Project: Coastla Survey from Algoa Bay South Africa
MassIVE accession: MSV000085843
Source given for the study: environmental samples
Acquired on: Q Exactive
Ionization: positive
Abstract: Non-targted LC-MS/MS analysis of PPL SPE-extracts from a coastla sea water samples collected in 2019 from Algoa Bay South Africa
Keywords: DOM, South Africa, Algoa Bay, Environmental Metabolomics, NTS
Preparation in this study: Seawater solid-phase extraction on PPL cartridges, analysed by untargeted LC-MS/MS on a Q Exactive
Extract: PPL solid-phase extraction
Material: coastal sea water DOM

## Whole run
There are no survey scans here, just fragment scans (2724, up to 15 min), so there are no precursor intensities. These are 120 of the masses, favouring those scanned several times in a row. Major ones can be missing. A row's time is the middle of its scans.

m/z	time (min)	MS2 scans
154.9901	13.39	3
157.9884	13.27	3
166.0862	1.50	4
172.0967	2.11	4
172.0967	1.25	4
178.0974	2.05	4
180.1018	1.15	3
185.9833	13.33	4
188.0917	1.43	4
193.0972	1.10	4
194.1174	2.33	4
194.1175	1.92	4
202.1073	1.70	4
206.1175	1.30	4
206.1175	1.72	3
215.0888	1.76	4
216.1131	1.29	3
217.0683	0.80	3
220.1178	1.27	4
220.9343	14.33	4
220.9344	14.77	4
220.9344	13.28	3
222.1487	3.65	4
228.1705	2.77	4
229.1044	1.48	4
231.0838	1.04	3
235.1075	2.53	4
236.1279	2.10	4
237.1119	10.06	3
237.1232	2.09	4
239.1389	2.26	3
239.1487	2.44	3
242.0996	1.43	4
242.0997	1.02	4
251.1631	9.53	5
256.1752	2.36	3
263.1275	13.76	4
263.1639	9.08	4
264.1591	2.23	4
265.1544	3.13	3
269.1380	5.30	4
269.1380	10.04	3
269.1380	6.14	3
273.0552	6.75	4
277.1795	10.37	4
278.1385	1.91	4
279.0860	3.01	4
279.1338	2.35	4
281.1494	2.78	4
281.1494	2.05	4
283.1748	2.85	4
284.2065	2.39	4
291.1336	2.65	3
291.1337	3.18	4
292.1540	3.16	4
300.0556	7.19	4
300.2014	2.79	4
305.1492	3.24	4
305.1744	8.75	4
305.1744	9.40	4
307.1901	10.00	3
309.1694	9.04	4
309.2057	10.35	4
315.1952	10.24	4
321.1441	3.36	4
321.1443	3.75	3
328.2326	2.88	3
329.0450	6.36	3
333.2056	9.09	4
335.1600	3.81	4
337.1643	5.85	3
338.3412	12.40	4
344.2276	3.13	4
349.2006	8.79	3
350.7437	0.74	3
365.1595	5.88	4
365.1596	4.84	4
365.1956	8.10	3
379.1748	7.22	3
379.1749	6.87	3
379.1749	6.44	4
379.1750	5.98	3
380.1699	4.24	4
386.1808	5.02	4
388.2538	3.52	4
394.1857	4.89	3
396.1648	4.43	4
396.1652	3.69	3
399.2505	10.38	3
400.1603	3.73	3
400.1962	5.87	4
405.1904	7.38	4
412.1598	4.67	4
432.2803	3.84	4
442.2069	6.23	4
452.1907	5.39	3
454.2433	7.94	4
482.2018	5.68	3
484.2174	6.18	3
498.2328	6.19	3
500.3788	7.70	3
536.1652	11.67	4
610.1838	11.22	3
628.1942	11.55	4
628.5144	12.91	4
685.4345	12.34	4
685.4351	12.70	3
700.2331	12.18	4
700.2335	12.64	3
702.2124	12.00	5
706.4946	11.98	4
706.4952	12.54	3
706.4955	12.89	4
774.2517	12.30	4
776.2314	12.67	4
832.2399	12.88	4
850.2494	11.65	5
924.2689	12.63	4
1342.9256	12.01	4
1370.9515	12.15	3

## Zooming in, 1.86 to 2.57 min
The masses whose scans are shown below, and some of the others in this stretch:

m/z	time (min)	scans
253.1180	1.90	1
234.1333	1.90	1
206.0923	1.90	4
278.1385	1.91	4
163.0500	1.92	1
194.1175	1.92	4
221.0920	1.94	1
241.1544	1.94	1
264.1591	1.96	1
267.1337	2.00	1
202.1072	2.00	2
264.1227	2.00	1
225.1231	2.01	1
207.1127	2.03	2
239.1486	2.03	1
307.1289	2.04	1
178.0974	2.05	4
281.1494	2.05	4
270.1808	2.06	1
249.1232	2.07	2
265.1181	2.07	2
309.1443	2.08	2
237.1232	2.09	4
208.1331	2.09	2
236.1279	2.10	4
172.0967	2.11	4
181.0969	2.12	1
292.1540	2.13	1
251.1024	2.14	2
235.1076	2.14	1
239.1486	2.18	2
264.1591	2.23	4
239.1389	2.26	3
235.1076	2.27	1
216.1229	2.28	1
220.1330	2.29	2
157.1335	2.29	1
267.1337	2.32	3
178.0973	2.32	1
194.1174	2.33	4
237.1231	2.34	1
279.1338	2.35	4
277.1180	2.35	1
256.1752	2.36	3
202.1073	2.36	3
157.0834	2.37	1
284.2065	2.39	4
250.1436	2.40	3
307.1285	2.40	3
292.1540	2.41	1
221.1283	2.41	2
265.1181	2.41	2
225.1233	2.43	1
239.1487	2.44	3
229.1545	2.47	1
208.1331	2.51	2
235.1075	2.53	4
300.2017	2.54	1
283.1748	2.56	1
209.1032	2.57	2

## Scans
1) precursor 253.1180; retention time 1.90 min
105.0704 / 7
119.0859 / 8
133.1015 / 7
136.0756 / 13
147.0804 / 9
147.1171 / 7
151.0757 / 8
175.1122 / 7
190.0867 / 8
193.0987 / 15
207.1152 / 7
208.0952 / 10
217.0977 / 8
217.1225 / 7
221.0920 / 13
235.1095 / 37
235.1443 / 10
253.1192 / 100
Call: Ion formula probably C12H17N2O4+. Estimated probability 0.57.
Annotated peaks:
253.1192 C12H17N2O4+ (precursor)
221.0920 C11H13N2O3+
217.0977 C12H13N2O2+
190.0867 C11H12NO2+
151.0757 C9H11O2+
147.1171 C11H15+
147.0804 C10H11O+
136.0756 C8H10NO+
119.0859 C9H11+
105.0704 C8H9+

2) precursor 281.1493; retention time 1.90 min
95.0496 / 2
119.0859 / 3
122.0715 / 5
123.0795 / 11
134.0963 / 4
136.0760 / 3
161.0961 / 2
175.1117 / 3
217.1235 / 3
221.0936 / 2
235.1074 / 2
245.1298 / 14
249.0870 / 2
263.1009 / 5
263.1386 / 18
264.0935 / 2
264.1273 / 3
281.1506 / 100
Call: Ion formula probably C14H21N2O4+.

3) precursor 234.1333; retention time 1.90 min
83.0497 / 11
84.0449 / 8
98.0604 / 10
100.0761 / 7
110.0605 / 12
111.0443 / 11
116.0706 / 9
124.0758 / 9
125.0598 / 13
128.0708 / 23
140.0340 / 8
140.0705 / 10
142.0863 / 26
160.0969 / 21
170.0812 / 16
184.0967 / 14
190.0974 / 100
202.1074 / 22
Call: C10H20NO5+; most likely C10H19NO5 as [M+H]+. No structure assigned. Estimated probability 0.91.
Annotated peaks:
202.1074 C9H16NO4+
184.0967 C9H14NO3+
170.0812 C8H12NO3+
160.0969 C7H14NO3+
142.0863 C7H12NO2+
140.0705 C7H10NO2+
128.0708 C6H10NO2+
125.0598 C7H9O2+
124.0758 C7H10NO+
116.0706 C5H10NO2+
111.0443 C6H7O2+
110.0605 C6H8NO+
100.0761 C5H10NO+
98.0604 C5H8NO+
84.0449 C4H6NO+
83.0497 C5H7O+

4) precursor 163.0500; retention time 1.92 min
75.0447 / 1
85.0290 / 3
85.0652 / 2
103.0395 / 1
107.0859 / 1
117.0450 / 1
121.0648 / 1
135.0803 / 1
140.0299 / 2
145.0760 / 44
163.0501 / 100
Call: C8H7N2O2+; most likely C8H6N2O2 as [M+H]+. No structure assigned.

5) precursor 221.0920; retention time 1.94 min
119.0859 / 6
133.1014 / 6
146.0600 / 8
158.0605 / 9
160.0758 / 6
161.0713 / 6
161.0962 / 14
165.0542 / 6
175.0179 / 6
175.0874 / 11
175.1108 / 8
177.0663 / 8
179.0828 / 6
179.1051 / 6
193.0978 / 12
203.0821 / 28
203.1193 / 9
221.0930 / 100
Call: Ion formula C11H13N2O3+; adduct and structure open. Estimated probability 1.00.
Annotated peaks:
221.0930 C11H13N2O3+ (precursor)
203.0821 C11H11N2O2+
193.0978 C10H13N2O2+
177.0663 C9H9N2O2+
175.0874 C10H11N2O+
165.0542 C9H9O3+
161.0713 C9H9N2O+
160.0758 C10H10NO+
158.0605 C10H8NO+
146.0600 C9H8NO+
119.0859 C9H11+

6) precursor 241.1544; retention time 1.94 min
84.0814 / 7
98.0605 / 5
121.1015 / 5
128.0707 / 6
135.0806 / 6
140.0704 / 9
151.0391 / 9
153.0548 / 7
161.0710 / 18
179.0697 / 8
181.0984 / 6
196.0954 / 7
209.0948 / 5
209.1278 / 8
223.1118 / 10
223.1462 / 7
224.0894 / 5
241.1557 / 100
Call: Ion formula probably C12H21N2O3+. Estimated probability 0.90.
Annotated peaks:
241.1557 C12H21N2O3+ (precursor)
209.1278 C11H17N2O2+
161.0710 C9H9N2O+
153.0548 C8H9O3+
140.0704 C7H10NO2+
128.0707 C6H10NO2+
98.0605 C5H8NO+
84.0814 C5H10N+

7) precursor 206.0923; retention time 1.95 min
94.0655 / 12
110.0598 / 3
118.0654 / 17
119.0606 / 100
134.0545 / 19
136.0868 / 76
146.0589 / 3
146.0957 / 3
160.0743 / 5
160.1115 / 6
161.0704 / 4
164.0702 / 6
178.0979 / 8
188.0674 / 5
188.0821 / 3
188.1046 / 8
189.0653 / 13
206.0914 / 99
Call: Ion formula C10H12N3O2+; adduct and structure open. Estimated probability 0.99.
Annotated peaks:
206.0914 C10H12N3O2+ (precursor)
189.0653 C10H9N2O2+
178.0979 C9H12N3O+
164.0702 C9H10NO2+
161.0704 C9H9N2O+
136.0868 C7H10N3+
119.0606 C7H7N2+
118.0654 C8H8N+
94.0655 C6H8N+

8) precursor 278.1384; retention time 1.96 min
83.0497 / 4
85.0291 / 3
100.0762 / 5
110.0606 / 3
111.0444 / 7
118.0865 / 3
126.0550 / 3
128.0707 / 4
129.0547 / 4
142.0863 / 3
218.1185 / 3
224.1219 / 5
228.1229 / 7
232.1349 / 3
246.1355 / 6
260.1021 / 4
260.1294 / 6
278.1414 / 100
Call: Losses from the precursor: H2O to 260.1294, C2H4O2 to 218.1185. Low-mass fragments fit 142.0863 C7H12NO2+, 129.0547 C6H9O3+, 128.0707 C6H10NO2+, 126.0550 C6H8NO2+, 118.0865 C5H12NO2+, 111.0444 C6H7O2+, 100.0762 C5H10NO+.

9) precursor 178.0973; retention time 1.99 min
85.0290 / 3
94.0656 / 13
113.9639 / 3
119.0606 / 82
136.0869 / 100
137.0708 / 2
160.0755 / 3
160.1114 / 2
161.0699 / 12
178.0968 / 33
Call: C9H12N3O+; most likely C9H11N3O as [M+H]+. No structure assigned. Estimated probability 0.93.
Annotated peaks:
178.0968 C9H12N3O+ (precursor)
136.0869 C7H10N3+
119.0606 C7H7N2+
94.0656 C6H8N+

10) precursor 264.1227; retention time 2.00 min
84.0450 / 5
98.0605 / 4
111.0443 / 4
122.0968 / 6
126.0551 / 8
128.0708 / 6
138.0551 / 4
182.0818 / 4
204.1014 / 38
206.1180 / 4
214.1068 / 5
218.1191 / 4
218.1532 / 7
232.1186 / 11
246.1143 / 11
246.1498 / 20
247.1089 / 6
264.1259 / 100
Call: Losses from the precursor: C2H4O2 to 204.1014. Low-mass fragments fit 138.0551 C7H8NO2+, 128.0708 C6H10NO2+, 126.0551 C6H8NO2+, 122.0968 C8H12N+, 111.0443 C6H7O2+, 98.0605 C5H8NO+.

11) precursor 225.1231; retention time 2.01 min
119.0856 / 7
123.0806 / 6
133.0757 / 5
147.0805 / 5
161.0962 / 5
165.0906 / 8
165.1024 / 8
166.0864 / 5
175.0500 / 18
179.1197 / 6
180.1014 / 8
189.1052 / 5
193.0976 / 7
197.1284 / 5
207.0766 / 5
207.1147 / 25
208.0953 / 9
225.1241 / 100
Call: C11H17N2O3+; most likely C11H16N2O3 as [M+H]+. No structure assigned. Estimated probability 0.76.
Annotated peaks:
225.1241 C11H17N2O3+ (precursor)
197.1284 C10H17N2O2+
193.0976 C10H13N2O2+
180.1014 C10H14NO2+
166.0864 C9H12NO2+
165.1024 C9H13N2O+
165.0906 C10H13O2+
147.0805 C10H11O+
133.0757 C8H9N2+
119.0856 C9H11+

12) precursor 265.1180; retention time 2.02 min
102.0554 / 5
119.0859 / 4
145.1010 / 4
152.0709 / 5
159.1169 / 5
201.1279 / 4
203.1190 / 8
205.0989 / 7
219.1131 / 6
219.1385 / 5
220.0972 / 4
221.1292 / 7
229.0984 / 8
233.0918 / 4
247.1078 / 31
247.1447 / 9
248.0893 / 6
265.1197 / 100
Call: Ion formula C13H17N2O4+; adduct and structure open. Estimated probability 0.99.
Annotated peaks:
265.1197 C13H17N2O4+ (precursor)
247.1078 C13H15N2O3+
233.0918 C12H13N2O3+
221.1292 C12H17N2O2+
220.0972 C12H14NO3+
219.1131 C12H15N2O2+
159.1169 C12H15+
152.0709 C8H10NO2+
119.0859 C9H11+
102.0554 C4H8NO2+

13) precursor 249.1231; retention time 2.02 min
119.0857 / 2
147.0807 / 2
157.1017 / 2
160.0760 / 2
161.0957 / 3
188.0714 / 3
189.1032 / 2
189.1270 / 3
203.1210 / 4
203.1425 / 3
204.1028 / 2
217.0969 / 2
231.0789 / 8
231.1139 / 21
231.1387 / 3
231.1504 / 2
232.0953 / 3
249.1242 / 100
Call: Ion formula C13H17N2O3+; adduct and structure open.

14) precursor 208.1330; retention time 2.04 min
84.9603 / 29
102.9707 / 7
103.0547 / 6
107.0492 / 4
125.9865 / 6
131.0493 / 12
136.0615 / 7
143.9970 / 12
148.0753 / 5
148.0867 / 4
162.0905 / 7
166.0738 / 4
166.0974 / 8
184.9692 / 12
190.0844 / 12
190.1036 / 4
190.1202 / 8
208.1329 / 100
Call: Ion formula probably C12H18NO2+.

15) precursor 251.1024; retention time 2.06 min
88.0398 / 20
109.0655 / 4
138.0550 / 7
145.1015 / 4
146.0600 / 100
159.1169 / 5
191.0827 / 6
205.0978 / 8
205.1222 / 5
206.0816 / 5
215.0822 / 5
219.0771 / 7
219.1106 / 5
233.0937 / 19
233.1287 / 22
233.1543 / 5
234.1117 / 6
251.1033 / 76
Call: Ion formula probably C12H15N2O4+. The call may need more than this one scan. Estimated probability 0.54.
Annotated peaks:
251.1033 C12H15N2O4+ (precursor)
219.0771 C11H11N2O3+
215.0822 C12H11N2O2+
206.0816 C11H12NO3+
205.0978 C11H13N2O2+
146.0600 C9H8NO+
138.0550 C7H8NO2+
109.0655 C7H9O+
88.0398 C3H6NO2+

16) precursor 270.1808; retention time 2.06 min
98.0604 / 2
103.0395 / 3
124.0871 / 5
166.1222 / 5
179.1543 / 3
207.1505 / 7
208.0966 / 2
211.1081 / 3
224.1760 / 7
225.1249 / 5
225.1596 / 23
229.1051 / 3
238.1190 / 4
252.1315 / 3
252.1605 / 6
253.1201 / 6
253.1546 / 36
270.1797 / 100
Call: Formula candidates: C13H24N3O3+, score 0.92. The first would be C13H23N3O3 as [M+H]+. Under C13H24N3O3+: fragments: 253.1546 C13H21N2O3+, 225.1596 C12H21N2O2+, 224.1760 C12H22N3O+, 211.1081 C10H15N2O3+, 179.1543 C11H19N2+, 166.1222 C10H16NO+, 124.0871 C6H10N3+, 103.0395 C4H7O3+, 98.0604 C5H8NO+. Losses from the precursor: NH3 to 253.1546, CH3NO to 225.1596, CH2O2 to 224.1760.

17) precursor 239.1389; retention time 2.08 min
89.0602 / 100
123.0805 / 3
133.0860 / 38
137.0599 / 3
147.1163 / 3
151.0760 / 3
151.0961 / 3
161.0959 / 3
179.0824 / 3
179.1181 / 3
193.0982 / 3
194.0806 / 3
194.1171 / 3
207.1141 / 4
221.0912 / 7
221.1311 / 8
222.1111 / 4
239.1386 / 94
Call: C12H19N2O3+; most likely C12H18N2O3 as [M+H]+. No structure assigned. Estimated probability 0.83.
Ranked candidates for C12H18N2O3 [M+H]+:
Secobarbital, C=CCC1(C(C)CCC)C(O)=NC(=O)N=C1O, p=0.15
none of these, p=0.85

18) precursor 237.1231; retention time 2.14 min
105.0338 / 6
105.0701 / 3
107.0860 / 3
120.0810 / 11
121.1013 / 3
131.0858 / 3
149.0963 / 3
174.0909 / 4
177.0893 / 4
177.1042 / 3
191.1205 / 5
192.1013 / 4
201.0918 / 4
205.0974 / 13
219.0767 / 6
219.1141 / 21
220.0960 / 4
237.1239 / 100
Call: Ion formula C12H17N2O3+; adduct and structure open. Estimated probability 1.00.
Annotated peaks:
237.1239 C12H17N2O3+ (precursor)
220.0960 C12H14NO3+
205.0974 C11H13N2O2+
192.1013 C11H14NO2+
174.0909 C11H12NO+
149.0963 C10H13O+
131.0858 C10H11+
120.0810 C8H10N+
107.0860 C8H11+
105.0701 C8H9+
105.0338 C7H5O+

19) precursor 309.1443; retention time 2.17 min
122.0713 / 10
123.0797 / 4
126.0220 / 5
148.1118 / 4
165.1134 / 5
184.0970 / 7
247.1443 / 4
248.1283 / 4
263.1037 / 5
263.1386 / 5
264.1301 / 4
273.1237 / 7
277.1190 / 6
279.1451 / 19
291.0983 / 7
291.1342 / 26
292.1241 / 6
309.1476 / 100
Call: Losses from the precursor: H2O to 291.1342, CH4O to 277.1190, 2 H2O to 273.1237, C2H6O to 263.1037. Low-mass fragments fit 165.1134 C8H13N4+, 148.1118 C10H14N+, 122.0713 C6H8N3+.

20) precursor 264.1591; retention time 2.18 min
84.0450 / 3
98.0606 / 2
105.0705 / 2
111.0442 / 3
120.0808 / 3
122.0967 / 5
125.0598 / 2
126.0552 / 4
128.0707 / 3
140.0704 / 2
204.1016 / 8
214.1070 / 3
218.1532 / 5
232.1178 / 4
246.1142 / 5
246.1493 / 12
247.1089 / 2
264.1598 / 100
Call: C15H22NO3+; most likely C15H21NO3 as [M+H]+. No structure assigned. Estimated probability 0.77.
Annotated peaks:
264.1598 C15H22NO3+ (precursor)
246.1493 C15H20NO2+
218.1532 C14H20NO+
204.1016 C12H14NO2+
140.0704 C7H10NO2+
128.0707 C6H10NO2+
126.0552 C6H8NO2+
125.0598 C7H9O2+
122.0967 C8H12N+
120.0808 C8H10N+
111.0442 C6H7O2+
105.0705 C8H9+
98.0606 C5H8NO+
84.0450 C4H6NO+

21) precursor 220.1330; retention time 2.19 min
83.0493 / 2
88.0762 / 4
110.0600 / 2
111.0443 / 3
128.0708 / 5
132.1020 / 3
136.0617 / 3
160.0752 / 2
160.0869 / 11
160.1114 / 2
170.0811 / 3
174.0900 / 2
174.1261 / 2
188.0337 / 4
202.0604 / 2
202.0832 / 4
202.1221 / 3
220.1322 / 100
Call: Ion formula probably C13H18NO2+.

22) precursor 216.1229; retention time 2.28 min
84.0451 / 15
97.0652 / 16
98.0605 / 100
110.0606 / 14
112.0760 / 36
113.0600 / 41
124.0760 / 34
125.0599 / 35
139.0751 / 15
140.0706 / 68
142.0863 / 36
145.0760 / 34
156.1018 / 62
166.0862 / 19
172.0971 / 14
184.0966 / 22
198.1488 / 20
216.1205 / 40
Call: Ion formula C10H18NO4+; adduct and structure open. Estimated probability 1.00.
Annotated peaks:
184.0966 C9H14NO3+
172.0971 C8H14NO3+
166.0862 C9H12NO2+
156.1018 C8H14NO2+
142.0863 C7H12NO2+
140.0706 C7H10NO2+
139.0751 C8H11O2+
125.0599 C7H9O2+
124.0760 C7H10NO+
113.0600 C6H9O2+
112.0760 C6H10NO+
110.0606 C6H8NO+
98.0605 C5H8NO+
97.0652 C6H9O+
84.0451 C4H6NO+

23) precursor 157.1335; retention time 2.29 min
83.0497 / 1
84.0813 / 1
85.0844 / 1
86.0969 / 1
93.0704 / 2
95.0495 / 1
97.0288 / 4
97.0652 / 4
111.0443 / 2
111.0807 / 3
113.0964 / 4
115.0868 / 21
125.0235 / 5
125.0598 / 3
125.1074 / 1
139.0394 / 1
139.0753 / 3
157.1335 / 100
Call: Ion formula probably C8H17N2O+. Estimated probability 0.79.
Annotated peaks:
157.1335 C8H17N2O+ (precursor)
125.1074 C7H13N2+
115.0868 C5H11N2O+
113.0964 C7H13O+
111.0807 C7H11O+
97.0652 C6H9O+
93.0704 C7H9+
86.0969 C5H12N+
84.0813 C5H10N+
83.0497 C5H7O+

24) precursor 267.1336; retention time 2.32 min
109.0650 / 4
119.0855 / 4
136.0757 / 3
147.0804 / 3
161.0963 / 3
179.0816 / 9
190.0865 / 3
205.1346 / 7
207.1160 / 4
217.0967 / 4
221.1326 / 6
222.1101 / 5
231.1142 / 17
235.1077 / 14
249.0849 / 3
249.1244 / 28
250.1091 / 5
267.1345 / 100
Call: C13H19N2O4+; most likely C13H18N2O4 as [M+H]+. No structure assigned. Estimated probability 0.86.
Annotated peaks:
267.1345 C13H19N2O4+ (precursor)
249.1244 C13H17N2O3+
235.1077 C12H15N2O3+
217.0967 C12H13N2O2+
190.0865 C11H12NO2+
179.0816 C9H11N2O2+
147.0804 C10H11O+
136.0757 C8H10NO+
119.0855 C9H11+
109.0650 C7H9O+

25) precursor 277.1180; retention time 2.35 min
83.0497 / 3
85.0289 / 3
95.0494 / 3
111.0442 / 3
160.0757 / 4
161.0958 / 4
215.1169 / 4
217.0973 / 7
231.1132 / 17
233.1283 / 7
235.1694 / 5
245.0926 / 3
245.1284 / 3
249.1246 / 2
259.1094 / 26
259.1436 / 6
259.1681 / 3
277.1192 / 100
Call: C14H17N2O4+; most likely C14H16N2O4 as [M+H]+. No structure assigned.

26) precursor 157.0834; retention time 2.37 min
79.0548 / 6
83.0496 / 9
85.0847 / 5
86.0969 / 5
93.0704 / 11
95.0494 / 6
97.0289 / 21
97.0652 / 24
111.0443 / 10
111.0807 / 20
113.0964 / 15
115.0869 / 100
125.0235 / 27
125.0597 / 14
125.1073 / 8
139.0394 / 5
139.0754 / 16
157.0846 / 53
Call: Low-mass fragments fit 115.0869 C5H11N2O+, 111.0443 C6H7O2+, 97.0289 C5H5O2+, 83.0496 C5H7O+.

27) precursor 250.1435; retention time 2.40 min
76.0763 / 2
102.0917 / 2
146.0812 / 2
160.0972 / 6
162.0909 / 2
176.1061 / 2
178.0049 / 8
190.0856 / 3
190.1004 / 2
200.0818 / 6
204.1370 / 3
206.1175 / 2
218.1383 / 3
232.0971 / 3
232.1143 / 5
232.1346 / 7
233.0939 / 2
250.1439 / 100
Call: Ion formula C14H20NO3+; adduct and structure open.

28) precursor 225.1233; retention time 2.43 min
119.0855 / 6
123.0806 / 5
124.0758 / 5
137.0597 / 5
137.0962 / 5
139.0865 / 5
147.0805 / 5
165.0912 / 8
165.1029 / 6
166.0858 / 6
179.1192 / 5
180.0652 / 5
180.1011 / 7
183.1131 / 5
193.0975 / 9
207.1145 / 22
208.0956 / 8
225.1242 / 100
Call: C11H17N2O3+; most likely C11H16N2O3 as [M+H]+. No structure assigned. Estimated probability 0.77.
Annotated peaks:
225.1242 C11H17N2O3+ (precursor)
193.0975 C10H13N2O2+
183.1131 C9H15N2O2+
180.1011 C10H14NO2+
180.0652 C9H10NO3+
166.0858 C9H12NO2+
165.1029 C9H13N2O+
165.0912 C10H13O2+
147.0805 C10H11O+
139.0865 C7H11N2O+
137.0962 C9H13O+
137.0597 C8H9O2+
124.0758 C7H10NO+
119.0855 C9H11+

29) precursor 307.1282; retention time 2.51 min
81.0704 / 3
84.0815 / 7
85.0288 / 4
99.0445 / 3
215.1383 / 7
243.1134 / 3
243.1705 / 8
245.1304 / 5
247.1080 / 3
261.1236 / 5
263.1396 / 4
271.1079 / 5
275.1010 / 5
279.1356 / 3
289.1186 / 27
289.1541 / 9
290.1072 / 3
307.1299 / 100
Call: Ion formula C15H19N2O5+; adduct and structure open. Estimated probability 1.00.
Annotated peaks:
307.1299 C15H19N2O5+ (precursor)
289.1186 C15H17N2O4+
271.1079 C15H15N2O3+
263.1396 C14H19N2O3+
261.1236 C14H17N2O3+
247.1080 C13H15N2O3+
243.1134 C14H15N2O2+
99.0445 C5H7O2+
85.0288 C4H5O2+
84.0815 C5H10N+
81.0704 C6H9+

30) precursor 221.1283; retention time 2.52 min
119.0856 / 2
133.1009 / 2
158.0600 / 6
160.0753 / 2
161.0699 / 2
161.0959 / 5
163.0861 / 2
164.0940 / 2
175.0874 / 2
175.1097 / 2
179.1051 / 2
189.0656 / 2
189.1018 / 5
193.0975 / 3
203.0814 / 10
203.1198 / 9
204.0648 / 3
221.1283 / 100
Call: C12H17N2O2+; most likely C12H16N2O2 as [M+H]+. No structure assigned. Estimated probability 0.74.
Annotated peaks:
221.1283 C12H17N2O2+ (precursor)
193.0975 C10H13N2O2+
189.1018 C11H13N2O+
175.0874 C10H11N2O+
164.0940 C9H12N2O+•
163.0861 C9H11N2O+
160.0753 C10H10NO+
158.0600 C10H8NO+
119.0856 C9H11+

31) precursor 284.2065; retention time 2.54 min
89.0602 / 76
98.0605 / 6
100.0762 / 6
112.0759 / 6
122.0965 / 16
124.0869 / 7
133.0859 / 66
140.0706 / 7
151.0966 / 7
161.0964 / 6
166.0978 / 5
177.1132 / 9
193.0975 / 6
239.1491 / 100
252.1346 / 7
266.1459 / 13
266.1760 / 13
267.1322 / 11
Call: C12H30NO6+; most likely C12H26O6 as [M+NH4]+. No structure assigned. Estimated probability 0.86.
Annotated peaks:
239.1491 C10H23O6+
151.0966 C6H15O4+
89.0602 C4H9O2+
Ranked candidates for C12H26O6 [M+NH4]+:
3,6,9,12,15-Pentaoxaheptadecan-1-ol, CCOCCOCCOCCOCCOCCO, p=0.41
none of these, p=0.59

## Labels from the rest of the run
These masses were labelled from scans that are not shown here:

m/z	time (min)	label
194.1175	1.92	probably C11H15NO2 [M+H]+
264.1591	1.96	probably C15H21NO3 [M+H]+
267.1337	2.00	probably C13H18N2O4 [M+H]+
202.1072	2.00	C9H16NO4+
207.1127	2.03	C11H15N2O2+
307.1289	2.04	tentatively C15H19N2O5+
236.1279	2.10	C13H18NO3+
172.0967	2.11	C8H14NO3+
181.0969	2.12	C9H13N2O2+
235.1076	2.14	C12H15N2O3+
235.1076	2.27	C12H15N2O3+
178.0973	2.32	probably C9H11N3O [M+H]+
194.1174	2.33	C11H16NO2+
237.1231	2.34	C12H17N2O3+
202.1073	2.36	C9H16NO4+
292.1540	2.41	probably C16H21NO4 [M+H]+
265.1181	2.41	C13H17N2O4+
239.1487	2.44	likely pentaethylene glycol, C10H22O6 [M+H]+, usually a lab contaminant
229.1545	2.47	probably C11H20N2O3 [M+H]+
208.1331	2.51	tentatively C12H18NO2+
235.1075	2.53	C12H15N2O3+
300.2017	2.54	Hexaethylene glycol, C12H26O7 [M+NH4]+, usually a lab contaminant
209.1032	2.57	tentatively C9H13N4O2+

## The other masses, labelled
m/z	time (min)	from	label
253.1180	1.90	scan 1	tentatively C12H17N2O4+
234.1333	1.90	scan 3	probably C10H19NO5 [M+H]+
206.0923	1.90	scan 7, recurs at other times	C10H12N3O2+ (perhaps background, or a peak's tail)
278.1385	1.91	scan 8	not assigned
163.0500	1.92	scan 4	probably C8H6N2O2 [M+H]+
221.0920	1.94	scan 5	C11H13N2O3+
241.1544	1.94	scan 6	tentatively C12H21N2O3+
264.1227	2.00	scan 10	not assigned
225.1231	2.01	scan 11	probably C11H16N2O3 [M+H]+
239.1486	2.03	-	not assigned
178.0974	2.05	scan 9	probably C9H11N3O [M+H]+
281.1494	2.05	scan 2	tentatively C14H21N2O4+
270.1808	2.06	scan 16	not assigned
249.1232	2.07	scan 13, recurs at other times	probably C13H17N2O3+ (perhaps background, or a peak's tail)
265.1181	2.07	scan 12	C13H17N2O4+
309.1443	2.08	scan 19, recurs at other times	not assigned (perhaps background, or a peak's tail)
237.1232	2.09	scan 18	C12H17N2O3+
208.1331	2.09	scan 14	tentatively C12H18NO2+
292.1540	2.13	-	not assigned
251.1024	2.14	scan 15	tentatively C12H15N2O4+
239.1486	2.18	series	likely an ethoxylated polymer, in a series 44.026 Da apart in neutral mass
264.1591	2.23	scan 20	probably C15H21NO3 [M+H]+
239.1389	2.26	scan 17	probably C12H18N2O3 [M+H]+
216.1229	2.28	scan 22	C10H18NO4+
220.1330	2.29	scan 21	tentatively C13H18NO2+
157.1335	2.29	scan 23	tentatively C8H17N2O+
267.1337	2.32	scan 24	probably C13H18N2O4 [M+H]+
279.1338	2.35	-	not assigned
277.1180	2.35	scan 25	probably C14H16N2O4 [M+H]+
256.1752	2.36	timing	probably [M+NH4]+ of the molecule that gives 239.1487 (likely pentaethylene glycol), usually a lab contaminant
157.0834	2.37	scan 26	not assigned
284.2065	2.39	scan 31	probably C12H26O6 [M+NH4]+
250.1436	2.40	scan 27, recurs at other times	probably C14H20NO3+ (perhaps background, or a peak's tail)
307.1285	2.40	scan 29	C15H19N2O5+
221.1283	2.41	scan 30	probably C12H16N2O2 [M+H]+
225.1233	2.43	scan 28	probably C11H16N2O3 [M+H]+
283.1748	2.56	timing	probably [M+H]+ of the molecule that gives 300.2017 (Hexaethylene glycol), usually a lab contaminant

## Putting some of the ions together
- At 2.44 min, 2 masses probably come from one molecule, likely pentaethylene glycol (C10H22O6), usually a lab contaminant: 239.1487 [M+H]+ and 256.1752 [M+NH4]+.
- At 2.54 min, 2 masses probably come from one molecule, Hexaethylene glycol (C12H26O7), usually a lab contaminant: 300.2017 [M+NH4]+ and 283.1748 [M+H]+.